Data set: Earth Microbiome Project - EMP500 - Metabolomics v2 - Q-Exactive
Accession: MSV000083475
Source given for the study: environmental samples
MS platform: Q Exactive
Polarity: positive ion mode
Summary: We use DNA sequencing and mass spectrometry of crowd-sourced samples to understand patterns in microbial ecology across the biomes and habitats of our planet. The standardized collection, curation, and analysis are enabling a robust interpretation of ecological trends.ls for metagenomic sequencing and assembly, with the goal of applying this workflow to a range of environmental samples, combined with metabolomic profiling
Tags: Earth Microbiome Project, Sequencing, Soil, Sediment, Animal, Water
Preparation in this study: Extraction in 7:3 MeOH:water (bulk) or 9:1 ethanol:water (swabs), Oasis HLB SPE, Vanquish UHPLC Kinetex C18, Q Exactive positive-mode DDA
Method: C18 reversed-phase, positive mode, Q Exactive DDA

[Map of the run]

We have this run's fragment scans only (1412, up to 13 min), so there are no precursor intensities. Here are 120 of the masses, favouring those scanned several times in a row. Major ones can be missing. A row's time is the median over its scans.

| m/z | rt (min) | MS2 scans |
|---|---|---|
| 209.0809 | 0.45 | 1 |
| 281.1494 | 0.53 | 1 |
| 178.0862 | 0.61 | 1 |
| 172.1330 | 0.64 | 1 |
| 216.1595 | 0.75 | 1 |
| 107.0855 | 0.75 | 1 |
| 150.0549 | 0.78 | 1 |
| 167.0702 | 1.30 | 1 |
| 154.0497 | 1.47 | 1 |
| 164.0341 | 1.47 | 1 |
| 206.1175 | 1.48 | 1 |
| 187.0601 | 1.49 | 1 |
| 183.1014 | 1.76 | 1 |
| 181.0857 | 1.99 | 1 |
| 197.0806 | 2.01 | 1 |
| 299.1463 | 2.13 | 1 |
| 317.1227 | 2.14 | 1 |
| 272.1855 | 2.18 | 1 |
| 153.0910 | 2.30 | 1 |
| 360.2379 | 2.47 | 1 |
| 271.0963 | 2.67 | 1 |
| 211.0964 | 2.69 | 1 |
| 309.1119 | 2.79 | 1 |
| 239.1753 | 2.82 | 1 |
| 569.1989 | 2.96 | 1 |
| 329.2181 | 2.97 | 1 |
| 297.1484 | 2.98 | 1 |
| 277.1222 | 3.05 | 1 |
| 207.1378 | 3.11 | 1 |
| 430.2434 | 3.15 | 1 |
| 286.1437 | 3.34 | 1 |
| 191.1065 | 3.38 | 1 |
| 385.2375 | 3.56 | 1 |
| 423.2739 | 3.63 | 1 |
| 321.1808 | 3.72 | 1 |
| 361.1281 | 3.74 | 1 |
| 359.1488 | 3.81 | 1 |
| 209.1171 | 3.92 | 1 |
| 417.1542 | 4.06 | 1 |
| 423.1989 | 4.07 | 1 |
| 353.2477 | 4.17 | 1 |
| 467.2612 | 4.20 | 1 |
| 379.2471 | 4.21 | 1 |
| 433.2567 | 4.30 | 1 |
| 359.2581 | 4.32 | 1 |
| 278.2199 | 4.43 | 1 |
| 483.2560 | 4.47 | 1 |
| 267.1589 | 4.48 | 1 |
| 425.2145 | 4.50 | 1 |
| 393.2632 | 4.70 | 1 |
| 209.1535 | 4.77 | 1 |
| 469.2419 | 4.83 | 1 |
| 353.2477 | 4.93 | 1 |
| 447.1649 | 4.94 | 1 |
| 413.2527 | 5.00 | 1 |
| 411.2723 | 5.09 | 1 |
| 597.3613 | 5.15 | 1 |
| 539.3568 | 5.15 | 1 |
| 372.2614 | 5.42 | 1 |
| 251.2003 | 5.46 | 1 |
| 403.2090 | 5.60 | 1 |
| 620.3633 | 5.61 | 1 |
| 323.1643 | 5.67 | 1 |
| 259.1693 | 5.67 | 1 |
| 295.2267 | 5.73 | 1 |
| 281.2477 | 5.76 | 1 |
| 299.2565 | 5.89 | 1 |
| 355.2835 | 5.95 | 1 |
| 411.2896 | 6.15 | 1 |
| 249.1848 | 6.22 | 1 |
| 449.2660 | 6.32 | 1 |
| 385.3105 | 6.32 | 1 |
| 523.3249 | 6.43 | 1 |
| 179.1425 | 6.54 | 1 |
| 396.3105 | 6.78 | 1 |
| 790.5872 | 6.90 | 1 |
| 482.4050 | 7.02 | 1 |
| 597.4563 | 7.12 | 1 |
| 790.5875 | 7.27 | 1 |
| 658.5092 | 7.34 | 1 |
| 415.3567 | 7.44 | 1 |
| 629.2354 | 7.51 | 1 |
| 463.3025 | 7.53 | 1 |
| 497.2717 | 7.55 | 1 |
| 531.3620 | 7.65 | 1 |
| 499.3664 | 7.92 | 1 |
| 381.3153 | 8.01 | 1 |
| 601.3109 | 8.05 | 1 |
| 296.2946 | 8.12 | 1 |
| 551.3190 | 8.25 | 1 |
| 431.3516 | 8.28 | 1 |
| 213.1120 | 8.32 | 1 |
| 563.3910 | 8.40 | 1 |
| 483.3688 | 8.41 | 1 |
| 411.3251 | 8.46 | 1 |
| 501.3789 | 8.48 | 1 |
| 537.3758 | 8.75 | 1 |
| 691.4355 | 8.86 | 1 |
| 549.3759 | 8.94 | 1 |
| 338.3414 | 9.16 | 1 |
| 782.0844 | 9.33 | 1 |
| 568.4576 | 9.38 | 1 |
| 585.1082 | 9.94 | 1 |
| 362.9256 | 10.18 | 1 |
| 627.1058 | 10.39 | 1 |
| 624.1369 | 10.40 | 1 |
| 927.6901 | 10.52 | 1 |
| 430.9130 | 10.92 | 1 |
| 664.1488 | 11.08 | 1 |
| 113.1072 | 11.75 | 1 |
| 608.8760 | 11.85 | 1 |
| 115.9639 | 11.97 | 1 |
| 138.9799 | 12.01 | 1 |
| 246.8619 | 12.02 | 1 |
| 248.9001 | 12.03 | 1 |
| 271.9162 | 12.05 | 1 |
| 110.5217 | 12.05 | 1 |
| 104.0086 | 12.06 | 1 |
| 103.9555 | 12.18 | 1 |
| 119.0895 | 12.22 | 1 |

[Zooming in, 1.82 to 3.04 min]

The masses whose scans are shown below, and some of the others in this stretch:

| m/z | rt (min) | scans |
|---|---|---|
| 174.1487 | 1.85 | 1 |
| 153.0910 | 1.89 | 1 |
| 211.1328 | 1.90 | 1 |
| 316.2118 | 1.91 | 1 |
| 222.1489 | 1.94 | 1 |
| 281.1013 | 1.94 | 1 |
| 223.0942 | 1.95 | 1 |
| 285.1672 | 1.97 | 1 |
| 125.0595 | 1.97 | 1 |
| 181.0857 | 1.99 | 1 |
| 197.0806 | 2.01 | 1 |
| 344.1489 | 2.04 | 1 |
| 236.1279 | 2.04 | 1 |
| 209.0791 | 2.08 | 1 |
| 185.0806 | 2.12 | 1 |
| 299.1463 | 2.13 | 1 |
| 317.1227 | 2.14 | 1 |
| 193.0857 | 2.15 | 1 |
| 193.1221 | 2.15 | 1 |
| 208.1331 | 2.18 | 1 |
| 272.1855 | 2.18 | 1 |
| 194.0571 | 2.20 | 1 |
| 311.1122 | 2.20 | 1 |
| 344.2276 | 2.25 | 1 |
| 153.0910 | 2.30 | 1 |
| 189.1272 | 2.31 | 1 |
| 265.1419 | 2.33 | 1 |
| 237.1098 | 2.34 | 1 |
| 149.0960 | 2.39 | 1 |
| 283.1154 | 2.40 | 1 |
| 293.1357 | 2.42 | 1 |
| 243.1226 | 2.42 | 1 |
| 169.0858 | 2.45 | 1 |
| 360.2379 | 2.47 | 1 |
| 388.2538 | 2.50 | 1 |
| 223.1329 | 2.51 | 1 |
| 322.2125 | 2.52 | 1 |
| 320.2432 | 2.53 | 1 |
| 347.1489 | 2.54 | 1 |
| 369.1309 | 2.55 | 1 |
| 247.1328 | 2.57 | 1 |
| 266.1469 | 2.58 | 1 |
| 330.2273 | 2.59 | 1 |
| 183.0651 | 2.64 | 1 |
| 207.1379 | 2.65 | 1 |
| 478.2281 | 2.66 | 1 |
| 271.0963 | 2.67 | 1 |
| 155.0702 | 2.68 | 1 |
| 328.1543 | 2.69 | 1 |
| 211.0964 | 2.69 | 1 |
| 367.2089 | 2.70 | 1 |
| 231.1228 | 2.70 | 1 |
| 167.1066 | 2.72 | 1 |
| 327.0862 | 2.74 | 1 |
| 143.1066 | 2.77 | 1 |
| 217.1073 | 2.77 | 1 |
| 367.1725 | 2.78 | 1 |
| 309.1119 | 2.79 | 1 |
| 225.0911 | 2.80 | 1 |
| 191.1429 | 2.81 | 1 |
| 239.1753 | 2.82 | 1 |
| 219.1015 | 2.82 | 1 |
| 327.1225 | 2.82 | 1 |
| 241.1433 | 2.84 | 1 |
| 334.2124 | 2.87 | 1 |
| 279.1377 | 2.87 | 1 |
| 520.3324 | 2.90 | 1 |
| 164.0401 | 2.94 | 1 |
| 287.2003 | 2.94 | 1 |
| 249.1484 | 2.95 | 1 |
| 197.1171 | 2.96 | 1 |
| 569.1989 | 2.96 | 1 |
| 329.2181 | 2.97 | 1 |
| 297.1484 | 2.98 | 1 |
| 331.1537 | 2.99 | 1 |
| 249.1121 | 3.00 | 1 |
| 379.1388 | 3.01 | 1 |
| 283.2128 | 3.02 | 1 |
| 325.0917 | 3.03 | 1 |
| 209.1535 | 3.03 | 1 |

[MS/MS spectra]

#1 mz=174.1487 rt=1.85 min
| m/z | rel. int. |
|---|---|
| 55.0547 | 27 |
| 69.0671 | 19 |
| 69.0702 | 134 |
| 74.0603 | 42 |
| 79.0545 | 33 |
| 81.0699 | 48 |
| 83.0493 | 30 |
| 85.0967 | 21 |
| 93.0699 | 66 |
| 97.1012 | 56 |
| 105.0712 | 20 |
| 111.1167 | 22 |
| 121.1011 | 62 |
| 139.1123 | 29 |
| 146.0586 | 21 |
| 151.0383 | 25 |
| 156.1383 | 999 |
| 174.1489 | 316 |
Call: Tentatively 9-aminononanoic acid, NCCCCCCCCC(=O)O (C9H19NO2, [M+H]+).
Assigned peaks:
- 69.0702: C5H9+ loss of C4H11NO2
- 74.0603: C3H8NO+ loss of C6H12O
- 81.0699: C6H9+
- 93.0699: C7H9+
- 97.1012: C7H13+ loss of C2H7NO2
- 156.1383: C9H18NO+ loss of H2O
- 174.1489: C9H20NO2+ (precursor)
Possible structures for C9H19NO2 [M+H]+ (probability):
- 9-aminononanoic acid, NCCCCCCCCC(=O)O, p=0.65
- none of these, p=0.35

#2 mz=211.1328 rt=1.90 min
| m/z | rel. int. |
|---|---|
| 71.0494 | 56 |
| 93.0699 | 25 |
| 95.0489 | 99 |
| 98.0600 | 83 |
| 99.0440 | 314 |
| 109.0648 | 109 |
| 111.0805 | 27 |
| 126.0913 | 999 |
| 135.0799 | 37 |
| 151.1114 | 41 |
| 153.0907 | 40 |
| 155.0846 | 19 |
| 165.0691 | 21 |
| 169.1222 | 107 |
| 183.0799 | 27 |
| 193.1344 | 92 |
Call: Likely formula C12H18O3 ([M+H]+, ion C12H19O3+).

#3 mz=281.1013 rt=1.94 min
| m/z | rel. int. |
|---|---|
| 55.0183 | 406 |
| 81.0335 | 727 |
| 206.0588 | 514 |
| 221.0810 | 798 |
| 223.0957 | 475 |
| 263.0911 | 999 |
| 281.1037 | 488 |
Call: The ion is C14H17O6+. A better scan would help confirm this.
Assigned peaks:
- 55.0183: C3H3O+
- 81.0335: C5H5O+
- 221.0810: C12H13O4+ loss of C2H4O2
- 223.0957: C12H15O4+ loss of C2H2O2
- 263.0911: C14H15O5+ loss of H2O
- 281.1037: C14H17O6+ (precursor)

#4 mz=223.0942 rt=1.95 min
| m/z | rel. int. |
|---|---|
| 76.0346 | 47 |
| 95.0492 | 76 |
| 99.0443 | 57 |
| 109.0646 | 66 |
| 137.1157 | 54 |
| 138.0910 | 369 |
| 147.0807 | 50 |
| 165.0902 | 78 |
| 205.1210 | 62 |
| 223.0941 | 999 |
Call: Best ion formula, uncertain: C10H16NaO4+. A better scan would help confirm this.

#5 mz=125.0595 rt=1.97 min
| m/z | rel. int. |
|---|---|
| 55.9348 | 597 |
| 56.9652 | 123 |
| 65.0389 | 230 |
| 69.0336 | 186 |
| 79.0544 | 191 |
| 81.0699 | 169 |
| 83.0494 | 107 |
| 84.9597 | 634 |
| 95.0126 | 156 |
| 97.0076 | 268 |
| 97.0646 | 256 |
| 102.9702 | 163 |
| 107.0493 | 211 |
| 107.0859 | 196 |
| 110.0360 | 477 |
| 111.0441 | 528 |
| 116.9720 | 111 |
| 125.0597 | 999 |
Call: The ion is C7H9O2+. Class: Phenols. Possibly formed in the source.
Assigned peaks:
- 65.0389: C5H5+ loss of C2H4O2
- 69.0336: C4H5O+ loss of C3H4O
- 79.0544: C6H7+ loss of CH2O2
- 81.0699: C6H9+ loss of CO2
- 83.0494: C5H7O+ loss of C2H2O
- 95.0126: C5H3O2+ loss of C2H6
- 97.0646: C6H9O+ loss of CO
- 107.0493: C7H7O+ loss of H2O
- 110.0360: C6H6O2+•
- 111.0441: C6H7O2+ loss of CH2
- 125.0597: C7H9O2+ (precursor)

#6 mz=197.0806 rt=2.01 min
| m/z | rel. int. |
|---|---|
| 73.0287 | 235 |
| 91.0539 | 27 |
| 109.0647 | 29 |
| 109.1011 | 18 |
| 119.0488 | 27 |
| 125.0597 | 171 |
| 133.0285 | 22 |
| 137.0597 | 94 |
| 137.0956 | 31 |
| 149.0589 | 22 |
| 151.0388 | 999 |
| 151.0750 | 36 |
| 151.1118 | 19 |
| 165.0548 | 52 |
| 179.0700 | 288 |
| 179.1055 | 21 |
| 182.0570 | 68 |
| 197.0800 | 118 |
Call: Tentatively beta-Hydroxypropiovanillone, COc1cc(C(=O)CCO)ccc1O (C10H12O4, [M+H]+). Class: Organooxygen compounds.
Assigned peaks:
- 73.0287: C3H5O2+ loss of C7H8O2
- 125.0597: C7H9O2+ loss of C3H4O2
- 137.0597: C8H9O2+ loss of C2H4O2
- 151.0388: C8H7O3+ loss of C2H6O
- 165.0548: C9H9O3+ loss of CH4O
- 179.0700: C10H11O3+ loss of H2O
- 197.0800: C10H13O4+ (precursor)
Possible structures for C10H12O4 [M+H]+ (probability):
- beta-Hydroxypropiovanillone, COc1cc(C(=O)CCO)ccc1O, p=0.57
- 3-hydroxy-1-(3-hydroxy-4-methoxyphenyl)propan-1-one, COc1ccc(C(=O)CCO)cc1O, p=0.03
- none of these, p=0.40

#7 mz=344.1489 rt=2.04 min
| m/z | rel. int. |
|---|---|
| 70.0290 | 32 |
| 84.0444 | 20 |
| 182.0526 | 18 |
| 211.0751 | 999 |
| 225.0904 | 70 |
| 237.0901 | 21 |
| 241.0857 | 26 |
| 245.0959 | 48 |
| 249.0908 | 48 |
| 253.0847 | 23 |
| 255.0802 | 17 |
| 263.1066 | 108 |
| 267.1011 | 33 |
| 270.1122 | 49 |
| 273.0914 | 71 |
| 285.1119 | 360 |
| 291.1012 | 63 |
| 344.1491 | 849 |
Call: Best ion formula, uncertain: C19H22NO5+.
Assigned peaks:
- 211.0751: C14H11O2+ loss of C5H11NO3
- 225.0904: C15H13O2+ loss of C4H9NO3
- 245.0959: C18H13O+
- 249.0908: C17H13O2+
- 263.1066: C18H15O2+
- 270.1122: C16H16NO3+ loss of C3H6O2
- 273.0914: C19H13O2+
- 285.1119: C17H17O4+ loss of C2H5NO
- 291.1012: C19H15O3+ loss of 2 H2O + NH3
- 344.1491: C19H22NO5+ (precursor)

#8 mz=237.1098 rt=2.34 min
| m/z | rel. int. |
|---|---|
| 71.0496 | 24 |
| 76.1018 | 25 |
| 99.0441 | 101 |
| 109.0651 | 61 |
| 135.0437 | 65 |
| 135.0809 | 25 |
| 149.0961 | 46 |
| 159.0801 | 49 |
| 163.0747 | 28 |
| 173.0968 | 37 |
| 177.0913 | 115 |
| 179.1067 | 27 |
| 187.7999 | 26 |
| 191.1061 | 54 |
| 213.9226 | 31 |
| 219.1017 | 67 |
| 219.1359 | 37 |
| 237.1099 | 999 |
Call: The ion is C11H18NaO4+. This ion alone may not settle the call.
Assigned peaks:
- 71.0496: C4H7O+ loss of C7H11NaO3
- 99.0441: C5H7O2+ loss of C6H11NaO2
- 109.0651: C7H9O+ loss of C4H9NaO3
- 135.0437: C8H7O2+
- 135.0809: C9H11O+
- 149.0961: C10H13O+
- 159.0801: C11H11O+
- 163.0747: C10H11O2+
- 177.0913: C11H13O2+
- 179.1067: C11H15O2+
- 237.1099: C11H18NaO4+ (precursor)

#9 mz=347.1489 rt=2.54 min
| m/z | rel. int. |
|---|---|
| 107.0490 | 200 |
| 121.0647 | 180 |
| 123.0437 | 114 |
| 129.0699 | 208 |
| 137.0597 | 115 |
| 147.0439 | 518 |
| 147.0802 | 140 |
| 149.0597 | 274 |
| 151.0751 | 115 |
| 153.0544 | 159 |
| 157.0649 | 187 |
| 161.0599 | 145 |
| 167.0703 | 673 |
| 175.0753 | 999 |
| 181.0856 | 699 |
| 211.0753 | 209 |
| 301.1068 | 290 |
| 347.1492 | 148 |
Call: The ion is C19H23O6+.
Assigned peaks:
- 107.0490: C7H7O+
- 121.0647: C8H9O+
- 123.0437: C7H7O2+
- 129.0699: C10H9+
- 137.0597: C8H9O2+
- 147.0439: C9H7O2+
- 147.0802: C10H11O+
- 149.0597: C9H9O2+ loss of C10H14O4
- 151.0751: C9H11O2+ loss of C10H12O4
- 153.0544: C8H9O3+ loss of C11H14O3
- 157.0649: C11H9O+ loss of C8H14O5
- 161.0599: C10H9O2+ loss of C9H14O4
- 167.0703: C9H11O3+ loss of C10H12O3
- 175.0753: C11H11O2+ loss of C8H12O4
- 181.0856: C10H13O3+ loss of C9H10O3
- 211.0753: C14H11O2+ loss of C5H12O4
- 301.1068: C17H17O5+ loss of C2H6O
- 347.1492: C19H23O6+ (precursor)

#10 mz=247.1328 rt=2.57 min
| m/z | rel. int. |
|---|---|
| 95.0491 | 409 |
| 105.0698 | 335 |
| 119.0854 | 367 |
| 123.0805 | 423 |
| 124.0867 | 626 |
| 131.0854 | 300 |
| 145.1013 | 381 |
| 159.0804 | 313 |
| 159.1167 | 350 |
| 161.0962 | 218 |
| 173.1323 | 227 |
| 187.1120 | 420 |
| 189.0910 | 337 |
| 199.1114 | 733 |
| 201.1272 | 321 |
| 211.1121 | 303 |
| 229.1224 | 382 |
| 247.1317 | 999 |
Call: The ion is C15H19O3+.
Assigned peaks:
- 95.0491: C6H7O+ loss of C9H12O2
- 105.0698: C8H9+ loss of C7H10O3
- 119.0854: C9H11+ loss of C6H8O3
- 123.0805: C8H11O+ loss of C7H8O2
- 131.0854: C10H11+ loss of C5H8O3
- 145.1013: C11H13+ loss of C4H6O3
- 159.0804: C11H11O+ loss of C4H8O2
- 159.1167: C12H15+ loss of C3H4O3
- 161.0962: C11H13O+ loss of C4H6O2
- 173.1323: C13H17+ loss of C2H2O3
- 187.1120: C13H15O+ loss of C2H4O2
- 189.0910: C12H13O2+ loss of C3H6O
- 199.1114: C14H15O+ loss of CH4O2
- 201.1272: C14H17O+ loss of CH2O2
- 211.1121: C15H15O+ loss of 2 H2O
- 229.1224: C15H17O2+ loss of H2O
- 247.1317: C15H19O3+ (precursor)

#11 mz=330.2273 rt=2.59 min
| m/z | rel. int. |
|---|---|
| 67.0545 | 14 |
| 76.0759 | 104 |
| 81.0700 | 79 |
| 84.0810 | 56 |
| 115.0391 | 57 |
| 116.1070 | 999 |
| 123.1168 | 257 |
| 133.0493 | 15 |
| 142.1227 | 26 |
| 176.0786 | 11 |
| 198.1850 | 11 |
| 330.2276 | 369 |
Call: Likely formula C17H31NO5 ([M+H]+, ion C17H32NO5+). Class: Fatty Acyls.
Assigned peaks:
- 76.0759: C3H10NO+
- 81.0700: C6H9+
- 84.0810: C5H10N+
- 115.0391: C5H7O3+
- 116.1070: C6H14NO+
- 123.1168: C9H15+
- 330.2276: C17H32NO5+ (precursor)
Possible structures for C17H31NO5 [M+H]+ (probability):
- COCCN1C(C)(C)CC(OC(=O)CCCC(=O)O)CC1(C)C (in silico), p=0.09
- COCCN1C(C)(C)CC(OC(=O)CCC(=O)OC)CC1(C)C (in silico), p=0.06
- none of these, p=0.85

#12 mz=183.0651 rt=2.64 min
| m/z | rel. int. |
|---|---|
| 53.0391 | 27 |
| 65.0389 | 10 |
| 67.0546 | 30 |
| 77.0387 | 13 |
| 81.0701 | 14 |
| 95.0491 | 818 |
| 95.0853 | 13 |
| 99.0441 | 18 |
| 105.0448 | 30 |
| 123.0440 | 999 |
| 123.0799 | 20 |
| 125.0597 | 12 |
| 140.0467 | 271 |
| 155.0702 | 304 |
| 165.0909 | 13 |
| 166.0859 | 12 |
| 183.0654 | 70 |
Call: Level 2: Syringaldehyde | C9H10O4 | [M+H]+ | C(=O)c1cc(OC)c(O)c(OC)c1. Class: Benzenoids > Phenols.
Assigned peaks:
- 53.0391: C4H5+ loss of C5H6O4
- 65.0389: C5H5+ loss of C4H6O4
- 67.0546: C5H7+ loss of C4H4O4
- 77.0387: C6H5+ phenyl
- 95.0491: C6H7O+ loss of C3H4O3
- 123.0440: C7H7O2+ loss of C2H4O2
- 140.0467: C7H8O3+•
- 155.0702: C8H11O3+ loss of CO
- 183.0654: C9H11O4+ (precursor)

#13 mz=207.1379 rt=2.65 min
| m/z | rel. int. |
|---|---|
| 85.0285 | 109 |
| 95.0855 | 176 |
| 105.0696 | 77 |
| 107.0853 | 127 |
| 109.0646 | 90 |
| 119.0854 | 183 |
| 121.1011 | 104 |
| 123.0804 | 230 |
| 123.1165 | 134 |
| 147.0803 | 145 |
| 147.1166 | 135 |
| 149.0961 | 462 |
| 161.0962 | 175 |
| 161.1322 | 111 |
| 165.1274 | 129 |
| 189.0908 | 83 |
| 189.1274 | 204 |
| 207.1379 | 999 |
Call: The ion is C13H19O2+.
Assigned peaks:
- 85.0285: C4H5O2+ loss of C9H14
- 95.0855: C7H11+ loss of C6H8O2
- 105.0696: C8H9+ loss of C5H10O2
- 107.0853: C8H11+ loss of C5H8O2
- 109.0646: C7H9O+ loss of C6H10O
- 119.0854: C9H11+ loss of C4H8O2
- 123.0804: C8H11O+ loss of C5H8O
- 123.1165: C9H15+ loss of C4H4O2
- 147.0803: C10H11O+ loss of C3H8O
- 147.1166: C11H15+ loss of C2H4O2
- 149.0961: C10H13O+ loss of C3H6O
- 161.0962: C11H13O+ loss of C2H6O
- 161.1322: C12H17+ loss of CH2O2
- 165.1274: C11H17O+ loss of C2H2O
- 189.1274: C13H17O+ loss of H2O
- 207.1379: C13H19O2+ (precursor)

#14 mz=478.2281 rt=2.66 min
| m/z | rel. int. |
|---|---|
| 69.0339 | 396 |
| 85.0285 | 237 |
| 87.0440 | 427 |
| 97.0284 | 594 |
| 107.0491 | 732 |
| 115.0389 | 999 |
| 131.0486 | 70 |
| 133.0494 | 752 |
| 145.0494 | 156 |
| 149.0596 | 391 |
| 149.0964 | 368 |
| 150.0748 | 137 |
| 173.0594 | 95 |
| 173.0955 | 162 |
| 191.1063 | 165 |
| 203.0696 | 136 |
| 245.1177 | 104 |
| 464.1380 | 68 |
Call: [M+NH4]+ of C21H32O11; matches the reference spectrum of CC(CCc1ccc(O)cc1)OC1OC(COC2OCC(O)(CO)C2O)C(O)C(O)C1O. Isomers are not excluded. Compound class: Lipids and lipid-like molecules > Fatty Acyls.
Assigned peaks:
- 69.0339: C4H5O+
- 85.0285: C4H5O2+
- 87.0440: C4H7O2+
- 97.0284: C5H5O2+
- 107.0491: C7H7O+
- 115.0389: C5H7O3+
- 131.0486: C9H7O+
- 133.0494: C5H9O4+
- 145.0494: C6H9O4+
- 149.0596: C9H9O2+
- 149.0964: C10H13O+
- 173.0594: C11H9O2+
- 173.0955: C12H13O+
- 191.1063: C12H15O2+
- 203.0696: C12H11O3+
- 245.1177: C15H17O3+

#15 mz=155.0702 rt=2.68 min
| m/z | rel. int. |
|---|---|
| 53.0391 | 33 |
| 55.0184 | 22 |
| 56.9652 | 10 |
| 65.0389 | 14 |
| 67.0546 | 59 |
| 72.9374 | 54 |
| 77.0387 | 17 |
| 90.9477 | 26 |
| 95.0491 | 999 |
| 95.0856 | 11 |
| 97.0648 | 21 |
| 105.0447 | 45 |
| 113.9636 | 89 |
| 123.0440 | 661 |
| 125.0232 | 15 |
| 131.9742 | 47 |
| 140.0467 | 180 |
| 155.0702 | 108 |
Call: The ion is C8H11O3+. Possibly formed in the source.
Assigned peaks:
- 67.0546: C5H7+ loss of C3H4O3
- 95.0491: C6H7O+ loss of C2H4O2
- 123.0440: C7H7O2+ loss of CH4O
- 140.0467: C7H8O3+•
- 155.0702: C8H11O3+ (precursor)

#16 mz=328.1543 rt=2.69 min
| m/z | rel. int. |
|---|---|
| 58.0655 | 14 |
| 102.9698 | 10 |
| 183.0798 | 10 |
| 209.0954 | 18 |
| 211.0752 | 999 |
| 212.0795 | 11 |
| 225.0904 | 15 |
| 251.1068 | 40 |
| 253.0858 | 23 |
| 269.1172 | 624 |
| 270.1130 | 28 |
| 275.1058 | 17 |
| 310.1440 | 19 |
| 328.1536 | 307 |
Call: The ion is C19H22NO4+.
Assigned peaks:
- 211.0752: C14H11O2+ loss of C5H11NO2
- 269.1172: C17H17O3+ loss of C2H5NO
- 328.1536: C19H22NO4+ (precursor)

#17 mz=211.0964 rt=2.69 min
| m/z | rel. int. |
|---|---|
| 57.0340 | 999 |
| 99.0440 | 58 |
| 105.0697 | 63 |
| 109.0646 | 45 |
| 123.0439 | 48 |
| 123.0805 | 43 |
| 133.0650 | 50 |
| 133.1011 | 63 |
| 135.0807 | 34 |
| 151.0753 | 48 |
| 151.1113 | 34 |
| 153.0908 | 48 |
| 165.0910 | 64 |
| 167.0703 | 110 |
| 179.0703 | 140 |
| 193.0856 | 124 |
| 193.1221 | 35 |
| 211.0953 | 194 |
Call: Likely formula C11H14O4 ([M+H]+, ion C11H15O4+).
Assigned peaks:
- 57.0340: C3H5O+ loss of C8H10O3
- 99.0440: C5H7O2+ loss of C6H8O2
- 105.0697: C8H9+ loss of C3H6O4
- 109.0646: C7H9O+ loss of C4H6O3
- 123.0439: C7H7O2+ loss of C4H8O2
- 123.0805: C8H11O+ loss of C3H4O3
- 133.0650: C9H9O+ loss of C2H6O3
- 151.0753: C9H11O2+ loss of C2H4O2
- 153.0908: C9H13O2+ loss of C2H2O2
- 165.0910: C10H13O2+ loss of CH2O2
- 167.0703: C9H11O3+ loss of C2H4O
- 179.0703: C10H11O3+ loss of CH4O
- 193.0856: C11H13O3+ loss of H2O
- 211.0953: C11H15O4+ (precursor)
Possible structures for C11H14O4 [M+H]+ (probability):
- Propiosyringone, CCC(=O)c1cc(OC)c(O)c(OC)c1, p=0.16
- none of these, p=0.84

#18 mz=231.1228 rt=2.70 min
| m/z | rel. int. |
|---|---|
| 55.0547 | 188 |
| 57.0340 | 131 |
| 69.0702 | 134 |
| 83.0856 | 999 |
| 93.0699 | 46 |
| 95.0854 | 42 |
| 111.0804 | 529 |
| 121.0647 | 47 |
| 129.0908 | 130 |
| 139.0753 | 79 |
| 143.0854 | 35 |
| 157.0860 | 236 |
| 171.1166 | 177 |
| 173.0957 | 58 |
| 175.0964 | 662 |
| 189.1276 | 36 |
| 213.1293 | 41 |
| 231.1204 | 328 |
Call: The ion is C11H19O5+.
Assigned peaks:
- 55.0547: C4H7+ loss of C7H12O5
- 57.0340: C3H5O+ loss of C8H14O4
- 69.0702: C5H9+ loss of C6H10O5
- 83.0856: C6H11+ loss of C5H8O5
- 93.0699: C7H9+ loss of C4H10O5
- 95.0854: C7H11+ loss of C4H8O5
- 111.0804: C7H11O+ loss of C4H8O4
- 121.0647: C8H9O+
- 129.0908: C7H13O2+ loss of C4H6O3
- 139.0753: C8H11O2+ loss of C3H8O3
- 157.0860: C8H13O3+ loss of C3H6O2
- 175.0964: C8H15O4+ loss of C3H4O
- 231.1204: C11H19O5+ (precursor)
Possible structures for C11H18O5 [M+H]+ (probability):
- 8-(oxiran-2-ylmethoxy)-8-oxooctanoic acid, O=C(O)CCCCCCC(=O)OCC1CO1, p=0.24
- O=C1CCCCCCC(=O)OC(CO)CO1 (in silico), p=0.03
- none of these, p=0.73

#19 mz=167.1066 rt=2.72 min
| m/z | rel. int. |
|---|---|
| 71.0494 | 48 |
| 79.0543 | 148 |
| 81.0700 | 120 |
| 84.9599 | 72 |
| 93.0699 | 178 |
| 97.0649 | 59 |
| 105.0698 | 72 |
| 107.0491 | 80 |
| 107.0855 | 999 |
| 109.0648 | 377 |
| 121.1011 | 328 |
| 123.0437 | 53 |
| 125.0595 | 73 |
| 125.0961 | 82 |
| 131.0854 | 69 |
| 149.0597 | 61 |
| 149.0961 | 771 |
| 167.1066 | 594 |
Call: The ion is C10H15O2+.
Assigned peaks:
- 71.0494: C4H7O+ loss of C6H8O
- 79.0543: C6H7+ loss of C4H8O2
- 81.0700: C6H9+ loss of C4H6O2
- 93.0699: C7H9+ loss of C3H6O2
- 97.0649: C6H9O+ loss of C4H6O
- 105.0698: C8H9+ loss of C2H6O2
- 107.0491: C7H7O+ loss of C3H8O
- 107.0855: C8H11+ loss of C2H4O2
- 109.0648: C7H9O+ loss of C3H6O
- 123.0437: C7H7O2+ loss of C3H8
- 125.0595: C7H9O2+ loss of C3H6
- 125.0961: C8H13O+ loss of C2H2O
- 131.0854: C10H11+ loss of 2 H2O
- 149.0961: C10H13O+ loss of H2O
- 167.1066: C10H15O2+ (precursor)

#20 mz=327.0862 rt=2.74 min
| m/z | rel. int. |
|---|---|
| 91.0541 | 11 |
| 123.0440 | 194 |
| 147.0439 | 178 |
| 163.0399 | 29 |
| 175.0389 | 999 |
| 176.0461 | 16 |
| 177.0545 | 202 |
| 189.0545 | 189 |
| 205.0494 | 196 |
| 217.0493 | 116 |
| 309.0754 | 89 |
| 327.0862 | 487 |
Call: The ion is C18H15O6+. Class: Flavonoids.
Assigned peaks:
- 123.0440: C7H7O2+
- 147.0439: C9H7O2+ loss of C9H8O4
- 175.0389: C10H7O3+ loss of C8H8O3
- 177.0545: C10H9O3+ loss of C8H6O3
- 189.0545: C11H9O3+ loss of C7H6O3
- 205.0494: C11H9O4+ loss of C7H6O2
- 217.0493: C12H9O4+ loss of C6H6O2
- 309.0754: C18H13O5+ loss of H2O
- 327.0862: C18H15O6+ (precursor)

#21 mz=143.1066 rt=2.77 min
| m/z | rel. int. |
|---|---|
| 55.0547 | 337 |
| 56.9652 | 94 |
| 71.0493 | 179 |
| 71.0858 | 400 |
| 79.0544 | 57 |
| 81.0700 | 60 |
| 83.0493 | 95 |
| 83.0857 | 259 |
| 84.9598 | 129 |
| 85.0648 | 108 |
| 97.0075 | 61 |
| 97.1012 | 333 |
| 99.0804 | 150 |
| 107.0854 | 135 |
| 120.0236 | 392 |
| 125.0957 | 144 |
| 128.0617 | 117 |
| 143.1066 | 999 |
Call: The ion is C8H15O2+.
Assigned peaks:
- 55.0547: C4H7+ loss of C4H8O2
- 71.0493: C4H7O+ loss of C4H8O
- 71.0858: C5H11+ loss of C3H4O2
- 79.0544: C6H7+
- 81.0700: C6H9+ loss of C2H6O2
- 83.0493: C5H7O+ loss of C3H8O
- 83.0857: C6H11+ loss of C2H4O2
- 85.0648: C5H9O+ loss of C3H6O
- 97.1012: C7H13+ loss of CH2O2
- 99.0804: C6H11O+ loss of C2H4O
- 107.0854: C8H11+ loss of 2 H2O
- 125.0957: C8H13O+ loss of H2O
- 143.1066: C8H15O2+ (precursor)
Possible structures (probability):
- Octane-2,3-dione, CCCCCC(=O)C(C)=O as [M+H]+, p=0.08
- 3,5-dihydroxyoctanal, CCCC(O)CC(O)CC=O as [M+H-H2O]+, p=0.05
- 1,2-dihydroxyoctan-3-one, CCCCCC(=O)C(O)CO as [M+H-H2O]+, p=0.03
- none of these, p=0.84

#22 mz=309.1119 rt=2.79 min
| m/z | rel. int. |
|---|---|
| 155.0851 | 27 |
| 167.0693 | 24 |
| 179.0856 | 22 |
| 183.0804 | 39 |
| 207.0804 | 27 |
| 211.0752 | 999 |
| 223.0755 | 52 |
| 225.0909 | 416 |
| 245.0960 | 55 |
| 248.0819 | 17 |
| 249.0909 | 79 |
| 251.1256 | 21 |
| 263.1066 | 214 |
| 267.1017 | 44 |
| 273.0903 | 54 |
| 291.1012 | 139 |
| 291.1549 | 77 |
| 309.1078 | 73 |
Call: The ion is C19H17O4+.
Assigned peaks:
- 211.0752: C14H11O2+ loss of C5H6O2
- 223.0755: C15H11O2+ loss of C4H6O2
- 225.0909: C15H13O2+ loss of C4H4O2
- 245.0960: C18H13O+ loss of CH2O2 + H2O
- 249.0909: C17H13O2+ loss of C2H4O2
- 263.1066: C18H15O2+ loss of CH2O2
- 267.1017: C17H15O3+ loss of C2H2O
- 273.0903: C19H13O2+ loss of 2 H2O
- 291.1012: C19H15O3+ loss of H2O

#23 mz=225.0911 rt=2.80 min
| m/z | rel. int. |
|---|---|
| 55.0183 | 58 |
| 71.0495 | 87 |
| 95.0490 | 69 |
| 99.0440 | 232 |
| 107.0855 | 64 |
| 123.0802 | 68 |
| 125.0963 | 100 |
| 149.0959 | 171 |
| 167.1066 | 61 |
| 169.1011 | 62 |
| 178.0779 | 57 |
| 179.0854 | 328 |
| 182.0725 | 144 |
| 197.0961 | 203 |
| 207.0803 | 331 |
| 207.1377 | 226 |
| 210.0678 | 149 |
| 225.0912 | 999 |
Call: The ion is C15H13O2+.
Assigned peaks:
- 55.0183: C3H3O+ loss of C12H10O
- 71.0495: C4H7O+ loss of C11H6O
- 95.0490: C6H7O+ loss of C9H6O
- 99.0440: C5H7O2+ loss of C10H6
- 169.1011: C13H13+ loss of C2O2
- 178.0779: C14H10+•
- 179.0854: C14H11+ loss of CH2O2
- 182.0725: C13H10O+•
- 197.0961: C14H13O+ loss of CO
- 207.0803: C15H11O+ loss of H2O
- 210.0678: C14H10O2+•
- 225.0912: C15H13O2+ (precursor)

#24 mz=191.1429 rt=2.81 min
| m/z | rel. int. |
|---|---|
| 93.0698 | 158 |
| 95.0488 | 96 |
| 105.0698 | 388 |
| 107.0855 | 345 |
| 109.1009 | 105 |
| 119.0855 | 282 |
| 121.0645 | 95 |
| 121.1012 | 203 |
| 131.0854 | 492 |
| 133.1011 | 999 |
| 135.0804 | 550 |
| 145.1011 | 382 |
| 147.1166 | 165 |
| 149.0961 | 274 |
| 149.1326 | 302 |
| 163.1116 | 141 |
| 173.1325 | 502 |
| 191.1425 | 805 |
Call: The ion is C13H19O+.
Assigned peaks:
- 93.0698: C7H9+ loss of C6H10O
- 95.0488: C6H7O+ loss of C7H12
- 105.0698: C8H9+ loss of C5H10O
- 107.0855: C8H11+ loss of C5H8O
- 109.1009: C8H13+ loss of C5H6O
- 119.0855: C9H11+ loss of C4H8O
- 121.0645: C8H9O+ loss of C5H10
- 131.0854: C10H11+ loss of C3H8O
- 135.0804: C9H11O+ loss of C4H8
- 145.1011: C11H13+ loss of C2H6O
- 147.1166: C11H15+ loss of C2H4O
- 149.0961: C10H13O+ loss of C3H6
- 149.1326: C11H17+ loss of C2H2O
- 163.1116: C11H15O+ loss of C2H4
- 173.1325: C13H17+ loss of H2O
- 191.1425: C13H19O+ (precursor)

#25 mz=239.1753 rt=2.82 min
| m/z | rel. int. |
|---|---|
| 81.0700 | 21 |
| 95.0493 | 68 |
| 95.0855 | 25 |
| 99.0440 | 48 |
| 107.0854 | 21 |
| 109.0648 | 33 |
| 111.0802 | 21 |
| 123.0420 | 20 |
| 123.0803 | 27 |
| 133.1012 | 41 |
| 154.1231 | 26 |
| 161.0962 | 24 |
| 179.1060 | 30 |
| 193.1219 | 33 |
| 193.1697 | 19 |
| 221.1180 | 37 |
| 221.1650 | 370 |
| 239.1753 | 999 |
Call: The ion is C13H23N2O2+.
Assigned peaks:
- 81.0700: C6H9+ loss of C7H14N2O2
- 95.0493: C6H7O+ loss of C7H16N2O
- 95.0855: C7H11+ loss of C6H12N2O2
- 99.0440: C5H7O2+ loss of C8H16N2
- 107.0854: C8H11+ loss of C5H12N2O2
- 109.0648: C7H9O+ loss of C6H14N2O
- 111.0802: C7H11O+ loss of C6H12N2O
- 123.0803: C8H11O+ loss of C5H12N2O
- 154.1231: C9H16NO+ loss of C4H7NO
- 161.0962: C11H13O+
- 179.1060: C11H15O2+ loss of C2H8N2
- 193.1219: C12H17O2+ loss of CH6N2
- 193.1697: C12H21N2+ loss of CH2O2
- 221.1650: C13H21N2O+ loss of H2O
- 239.1753: C13H23N2O2+ (precursor)

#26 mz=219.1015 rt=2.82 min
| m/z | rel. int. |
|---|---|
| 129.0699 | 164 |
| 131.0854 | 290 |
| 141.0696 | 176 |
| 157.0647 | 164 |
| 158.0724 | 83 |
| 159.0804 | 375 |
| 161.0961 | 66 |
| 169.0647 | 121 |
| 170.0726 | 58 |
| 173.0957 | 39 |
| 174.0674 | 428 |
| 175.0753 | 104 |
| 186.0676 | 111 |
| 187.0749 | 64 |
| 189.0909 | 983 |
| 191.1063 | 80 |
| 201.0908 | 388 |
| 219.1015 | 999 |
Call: The ion is C13H15O3+.
Assigned peaks:
- 129.0699: C10H9+ loss of C3H6O3
- 131.0854: C10H11+ loss of C3H4O3
- 141.0696: C11H9+ loss of C2H6O3
- 157.0647: C11H9O+ loss of C2H6O2
- 159.0804: C11H11O+ loss of C2H4O2
- 161.0961: C11H13O+ loss of C2H2O2
- 169.0647: C12H9O+
- 174.0674: C11H10O2+•
- 175.0753: C11H11O2+ loss of C2H4O
- 186.0676: C12H10O2+•
- 187.0749: C12H11O2+ loss of CH4O
- 189.0909: C12H13O2+ loss of CH2O
- 191.1063: C12H15O2+ loss of CO
- 201.0908: C13H13O2+ loss of H2O
- 219.1015: C13H15O3+ (precursor)

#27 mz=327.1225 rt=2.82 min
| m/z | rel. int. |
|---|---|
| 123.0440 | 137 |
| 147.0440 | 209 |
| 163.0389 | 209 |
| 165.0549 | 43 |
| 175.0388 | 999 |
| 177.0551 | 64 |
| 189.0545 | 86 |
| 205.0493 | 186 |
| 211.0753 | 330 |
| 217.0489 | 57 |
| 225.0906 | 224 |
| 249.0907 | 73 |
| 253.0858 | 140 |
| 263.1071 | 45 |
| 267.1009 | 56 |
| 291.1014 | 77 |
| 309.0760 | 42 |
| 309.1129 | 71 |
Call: The ion is C19H19O5+.
Assigned peaks:
- 123.0440: C7H7O2+
- 147.0440: C9H7O2+ loss of C10H12O3
- 163.0389: C9H7O3+ loss of C10H12O2
- 165.0549: C9H9O3+ loss of C10H10O2
- 175.0388: C10H7O3+ loss of C9H12O2
- 177.0551: C10H9O3+ loss of C9H10O2
- 189.0545: C11H9O3+ loss of C8H10O2
- 205.0493: C11H9O4+ loss of C8H10O
- 211.0753: C14H11O2+ loss of C5H8O3
- 217.0489: C12H9O4+ loss of C7H10O
- 225.0906: C15H13O2+ loss of C4H6O3
- 249.0907: C17H13O2+ loss of C2H6O3
- 253.0858: C16H13O3+ loss of C3H6O2
- 263.1071: C18H15O2+ loss of CH2O2 + H2O
- 267.1009: C17H15O3+ loss of C2H4O2
- 291.1014: C19H15O3+ loss of 2 H2O
- 309.1129: C19H17O4+ loss of H2O

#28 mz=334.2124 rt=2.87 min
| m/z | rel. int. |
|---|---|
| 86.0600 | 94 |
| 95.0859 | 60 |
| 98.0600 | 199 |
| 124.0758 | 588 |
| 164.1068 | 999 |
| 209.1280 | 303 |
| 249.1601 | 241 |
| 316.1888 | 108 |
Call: Likely formula C18H27N3O3 ([M+H]+, ion C18H28N3O3+).
Assigned peaks:
- 86.0600: C4H8NO+
- 95.0859: C7H11+
- 98.0600: C5H8NO+
- 124.0758: C7H10NO+
- 164.1068: C10H14NO+ loss of C8H14N2O2
- 209.1280: C11H17N2O2+ loss of C7H11NO
- 249.1601: C14H21N2O2+ loss of C4H7NO
Possible structures for C18H27N3O3 [M+H]+ (probability):
- O=C1CCCN1C=CCC(CCN1CCCC1=O)N1CCCC1=O (in silico), p=0.07
- O=C1CCCN1C1CC(N2CCCC2=O)CC(N2CCCC2=O)C1 (in silico), p=0.03
- none of these, p=0.90

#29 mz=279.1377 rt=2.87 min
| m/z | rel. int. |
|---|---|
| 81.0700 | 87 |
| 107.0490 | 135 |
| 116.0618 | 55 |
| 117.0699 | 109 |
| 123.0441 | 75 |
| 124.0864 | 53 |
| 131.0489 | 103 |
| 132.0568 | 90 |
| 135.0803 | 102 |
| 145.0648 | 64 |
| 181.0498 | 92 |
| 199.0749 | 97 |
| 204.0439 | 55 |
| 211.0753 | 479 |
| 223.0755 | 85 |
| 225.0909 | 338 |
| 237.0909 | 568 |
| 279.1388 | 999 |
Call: The ion is C19H19O2+.
Assigned peaks:
- 81.0700: C6H9+ loss of C13H10O2
- 107.0490: C7H7O+ loss of C12H12O
- 117.0699: C9H9+ loss of C10H10O2
- 123.0441: C7H7O2+ loss of C12H12
- 131.0489: C9H7O+ loss of C10H12O
- 132.0568: C9H8O+•
- 135.0803: C9H11O+ loss of C10H8O
- 145.0648: C10H9O+ loss of C9H10O
- 199.0749: C13H11O2+ loss of C6H8
- 211.0753: C14H11O2+ loss of C5H8
- 223.0755: C15H11O2+ loss of C4H8
- 225.0909: C15H13O2+ loss of C4H6
- 237.0909: C16H13O2+ loss of C3H6
- 279.1388: C19H19O2+ (precursor)

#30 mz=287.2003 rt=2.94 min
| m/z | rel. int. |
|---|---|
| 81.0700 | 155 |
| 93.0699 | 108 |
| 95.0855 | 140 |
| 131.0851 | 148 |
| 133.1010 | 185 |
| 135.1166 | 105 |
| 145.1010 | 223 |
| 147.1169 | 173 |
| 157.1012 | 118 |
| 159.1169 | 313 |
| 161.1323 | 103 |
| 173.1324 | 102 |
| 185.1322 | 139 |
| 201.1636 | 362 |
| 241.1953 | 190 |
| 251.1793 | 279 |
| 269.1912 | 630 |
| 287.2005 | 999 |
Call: The ion is C19H27O2+.
Assigned peaks:
- 81.0700: C6H9+
- 93.0699: C7H9+ loss of C12H18O2
- 95.0855: C7H11+ loss of C12H16O2
- 131.0851: C10H11+ loss of C9H16O2
- 135.1166: C10H15+ loss of C9H12O2
- 145.1010: C11H13+ loss of C8H14O2
- 147.1169: C11H15+ loss of C8H12O2
- 157.1012: C12H13+ loss of C7H14O2
- 159.1169: C12H15+ loss of C7H12O2
- 161.1323: C12H17+ loss of C7H10O2
- 173.1324: C13H17+ loss of C6H10O2
- 185.1322: C14H17+ loss of C5H10O2
- 201.1636: C15H21+ loss of C4H6O2
- 241.1953: C18H25+ loss of CH2O2
- 251.1793: C19H23+ loss of 2 H2O
- 287.2005: C19H27O2+ (precursor)

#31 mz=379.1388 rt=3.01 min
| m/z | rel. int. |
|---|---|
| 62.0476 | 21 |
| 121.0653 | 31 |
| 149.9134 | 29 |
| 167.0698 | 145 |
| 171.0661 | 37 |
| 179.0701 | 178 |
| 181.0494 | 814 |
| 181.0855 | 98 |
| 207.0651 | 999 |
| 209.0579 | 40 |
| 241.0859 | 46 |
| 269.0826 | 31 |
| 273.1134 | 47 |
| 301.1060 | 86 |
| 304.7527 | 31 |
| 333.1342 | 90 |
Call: Likely formula C19H22O8 ([M+H]+, ion C19H23O8+).
Assigned peaks:
- 167.0698: C9H11O3+
- 179.0701: C10H11O3+
- 181.0494: C9H9O4+ loss of C10H14O4
- 181.0855: C10H13O3+ loss of C9H10O5
- 207.0651: C11H11O4+ loss of C8H12O4
- 241.0859: C15H13O3+ loss of C4H10O5
- 301.1060: C17H17O5+ loss of C2H6O3
Possible structures for C19H22O8 [M+H]+ (probability):
- COc1cc(C(=O)C(CO)c2cc(OC)c(O)c(OC)c2)cc(OC)c1O, p=0.19
- COc1cc(C(=O)C(CO)Oc2c(OC)cccc2OC)cc(OC)c1O, p=0.07
- none of these, p=0.74

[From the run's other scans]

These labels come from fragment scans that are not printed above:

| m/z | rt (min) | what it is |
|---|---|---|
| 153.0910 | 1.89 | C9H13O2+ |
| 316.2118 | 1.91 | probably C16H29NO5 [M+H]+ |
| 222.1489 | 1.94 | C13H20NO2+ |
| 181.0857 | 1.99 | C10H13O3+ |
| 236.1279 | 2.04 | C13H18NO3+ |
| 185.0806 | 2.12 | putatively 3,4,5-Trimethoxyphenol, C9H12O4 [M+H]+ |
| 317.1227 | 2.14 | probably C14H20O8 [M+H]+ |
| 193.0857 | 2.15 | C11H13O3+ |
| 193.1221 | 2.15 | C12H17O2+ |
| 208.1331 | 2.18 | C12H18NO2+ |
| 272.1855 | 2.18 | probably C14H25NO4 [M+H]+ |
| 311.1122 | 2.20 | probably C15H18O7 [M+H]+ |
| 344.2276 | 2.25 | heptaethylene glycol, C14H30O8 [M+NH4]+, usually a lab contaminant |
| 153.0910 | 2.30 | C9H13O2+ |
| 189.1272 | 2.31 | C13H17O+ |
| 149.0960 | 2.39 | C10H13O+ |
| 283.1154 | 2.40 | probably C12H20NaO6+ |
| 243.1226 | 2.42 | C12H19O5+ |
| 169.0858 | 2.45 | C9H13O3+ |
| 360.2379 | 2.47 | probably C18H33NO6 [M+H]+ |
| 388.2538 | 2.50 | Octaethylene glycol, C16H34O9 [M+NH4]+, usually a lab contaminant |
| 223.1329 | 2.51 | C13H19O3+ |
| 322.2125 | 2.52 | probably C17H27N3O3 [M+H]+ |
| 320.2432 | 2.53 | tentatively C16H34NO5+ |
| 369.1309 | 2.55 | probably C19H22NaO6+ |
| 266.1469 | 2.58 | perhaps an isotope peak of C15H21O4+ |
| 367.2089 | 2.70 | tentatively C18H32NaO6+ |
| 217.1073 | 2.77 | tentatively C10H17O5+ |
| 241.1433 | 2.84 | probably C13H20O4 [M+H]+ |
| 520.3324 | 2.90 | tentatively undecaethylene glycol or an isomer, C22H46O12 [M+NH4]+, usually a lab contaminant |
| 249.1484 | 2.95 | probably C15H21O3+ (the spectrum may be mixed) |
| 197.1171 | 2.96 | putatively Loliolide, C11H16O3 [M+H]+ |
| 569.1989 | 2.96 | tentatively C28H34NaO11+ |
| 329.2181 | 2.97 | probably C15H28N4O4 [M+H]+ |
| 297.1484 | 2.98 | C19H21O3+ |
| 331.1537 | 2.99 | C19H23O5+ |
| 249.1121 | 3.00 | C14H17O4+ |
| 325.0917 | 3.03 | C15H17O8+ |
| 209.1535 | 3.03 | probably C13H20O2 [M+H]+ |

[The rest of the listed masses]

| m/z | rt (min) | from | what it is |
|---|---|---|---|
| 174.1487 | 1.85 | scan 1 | tentatively 9-aminononanoic acid, C9H19NO2 [M+H]+ |
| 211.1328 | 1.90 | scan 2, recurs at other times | probably C12H18O3 [M+H]+ (perhaps background, or a peak's tail) |
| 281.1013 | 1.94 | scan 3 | probably C14H17O6+ |
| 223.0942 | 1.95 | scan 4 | tentatively C10H16NaO4+ |
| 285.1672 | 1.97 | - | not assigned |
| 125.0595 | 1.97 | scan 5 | C7H9O2+ |
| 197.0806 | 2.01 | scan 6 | tentatively beta-Hydroxypropiovanillone, C10H12O4 [M+H]+ |
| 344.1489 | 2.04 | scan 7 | tentatively C19H22NO5+ |
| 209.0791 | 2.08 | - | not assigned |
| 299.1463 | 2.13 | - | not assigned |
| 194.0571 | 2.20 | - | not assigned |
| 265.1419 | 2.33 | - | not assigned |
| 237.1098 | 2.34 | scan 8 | probably C11H18NaO4+ |
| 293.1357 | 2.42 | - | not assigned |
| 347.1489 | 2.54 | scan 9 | C19H23O6+ |
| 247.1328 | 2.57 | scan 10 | C15H19O3+ |
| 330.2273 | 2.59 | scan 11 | probably C17H31NO5 [M+H]+ |
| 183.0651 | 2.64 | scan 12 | putatively Syringaldehyde, C9H10O4 [M+H]+ |
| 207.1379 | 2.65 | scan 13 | C13H19O2+ |
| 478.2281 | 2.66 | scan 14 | putatively CC(CCc1ccc(O)cc1)OC1OC(COC2OCC(O)(CO)C2O)C(O)C(O)C1O or an isomer, C21H32O11 [M+NH4]+ |
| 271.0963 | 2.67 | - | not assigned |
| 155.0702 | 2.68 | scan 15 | C8H11O3+ |
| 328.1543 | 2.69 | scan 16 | C19H22NO4+ |
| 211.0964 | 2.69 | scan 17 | probably C11H14O4 [M+H]+ |
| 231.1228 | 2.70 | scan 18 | C11H19O5+ |
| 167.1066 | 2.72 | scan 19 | C10H15O2+ |
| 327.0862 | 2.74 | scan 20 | C18H15O6+ |
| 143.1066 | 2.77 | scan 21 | C8H15O2+ |
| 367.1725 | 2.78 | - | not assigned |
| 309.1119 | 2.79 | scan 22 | C19H17O4+ |
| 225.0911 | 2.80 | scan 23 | C15H13O2+ |
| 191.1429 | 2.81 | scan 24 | C13H19O+ |
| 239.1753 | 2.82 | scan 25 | C13H23N2O2+ |
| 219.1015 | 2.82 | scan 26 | C13H15O3+ |
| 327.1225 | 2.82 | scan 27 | C19H19O5+ |
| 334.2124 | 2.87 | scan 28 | probably C18H27N3O3 [M+H]+ |
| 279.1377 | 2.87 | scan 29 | C19H19O2+ |
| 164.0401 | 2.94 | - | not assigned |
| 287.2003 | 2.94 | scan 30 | C19H27O2+ |
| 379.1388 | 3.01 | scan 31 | probably C19H22O8 [M+H]+ |
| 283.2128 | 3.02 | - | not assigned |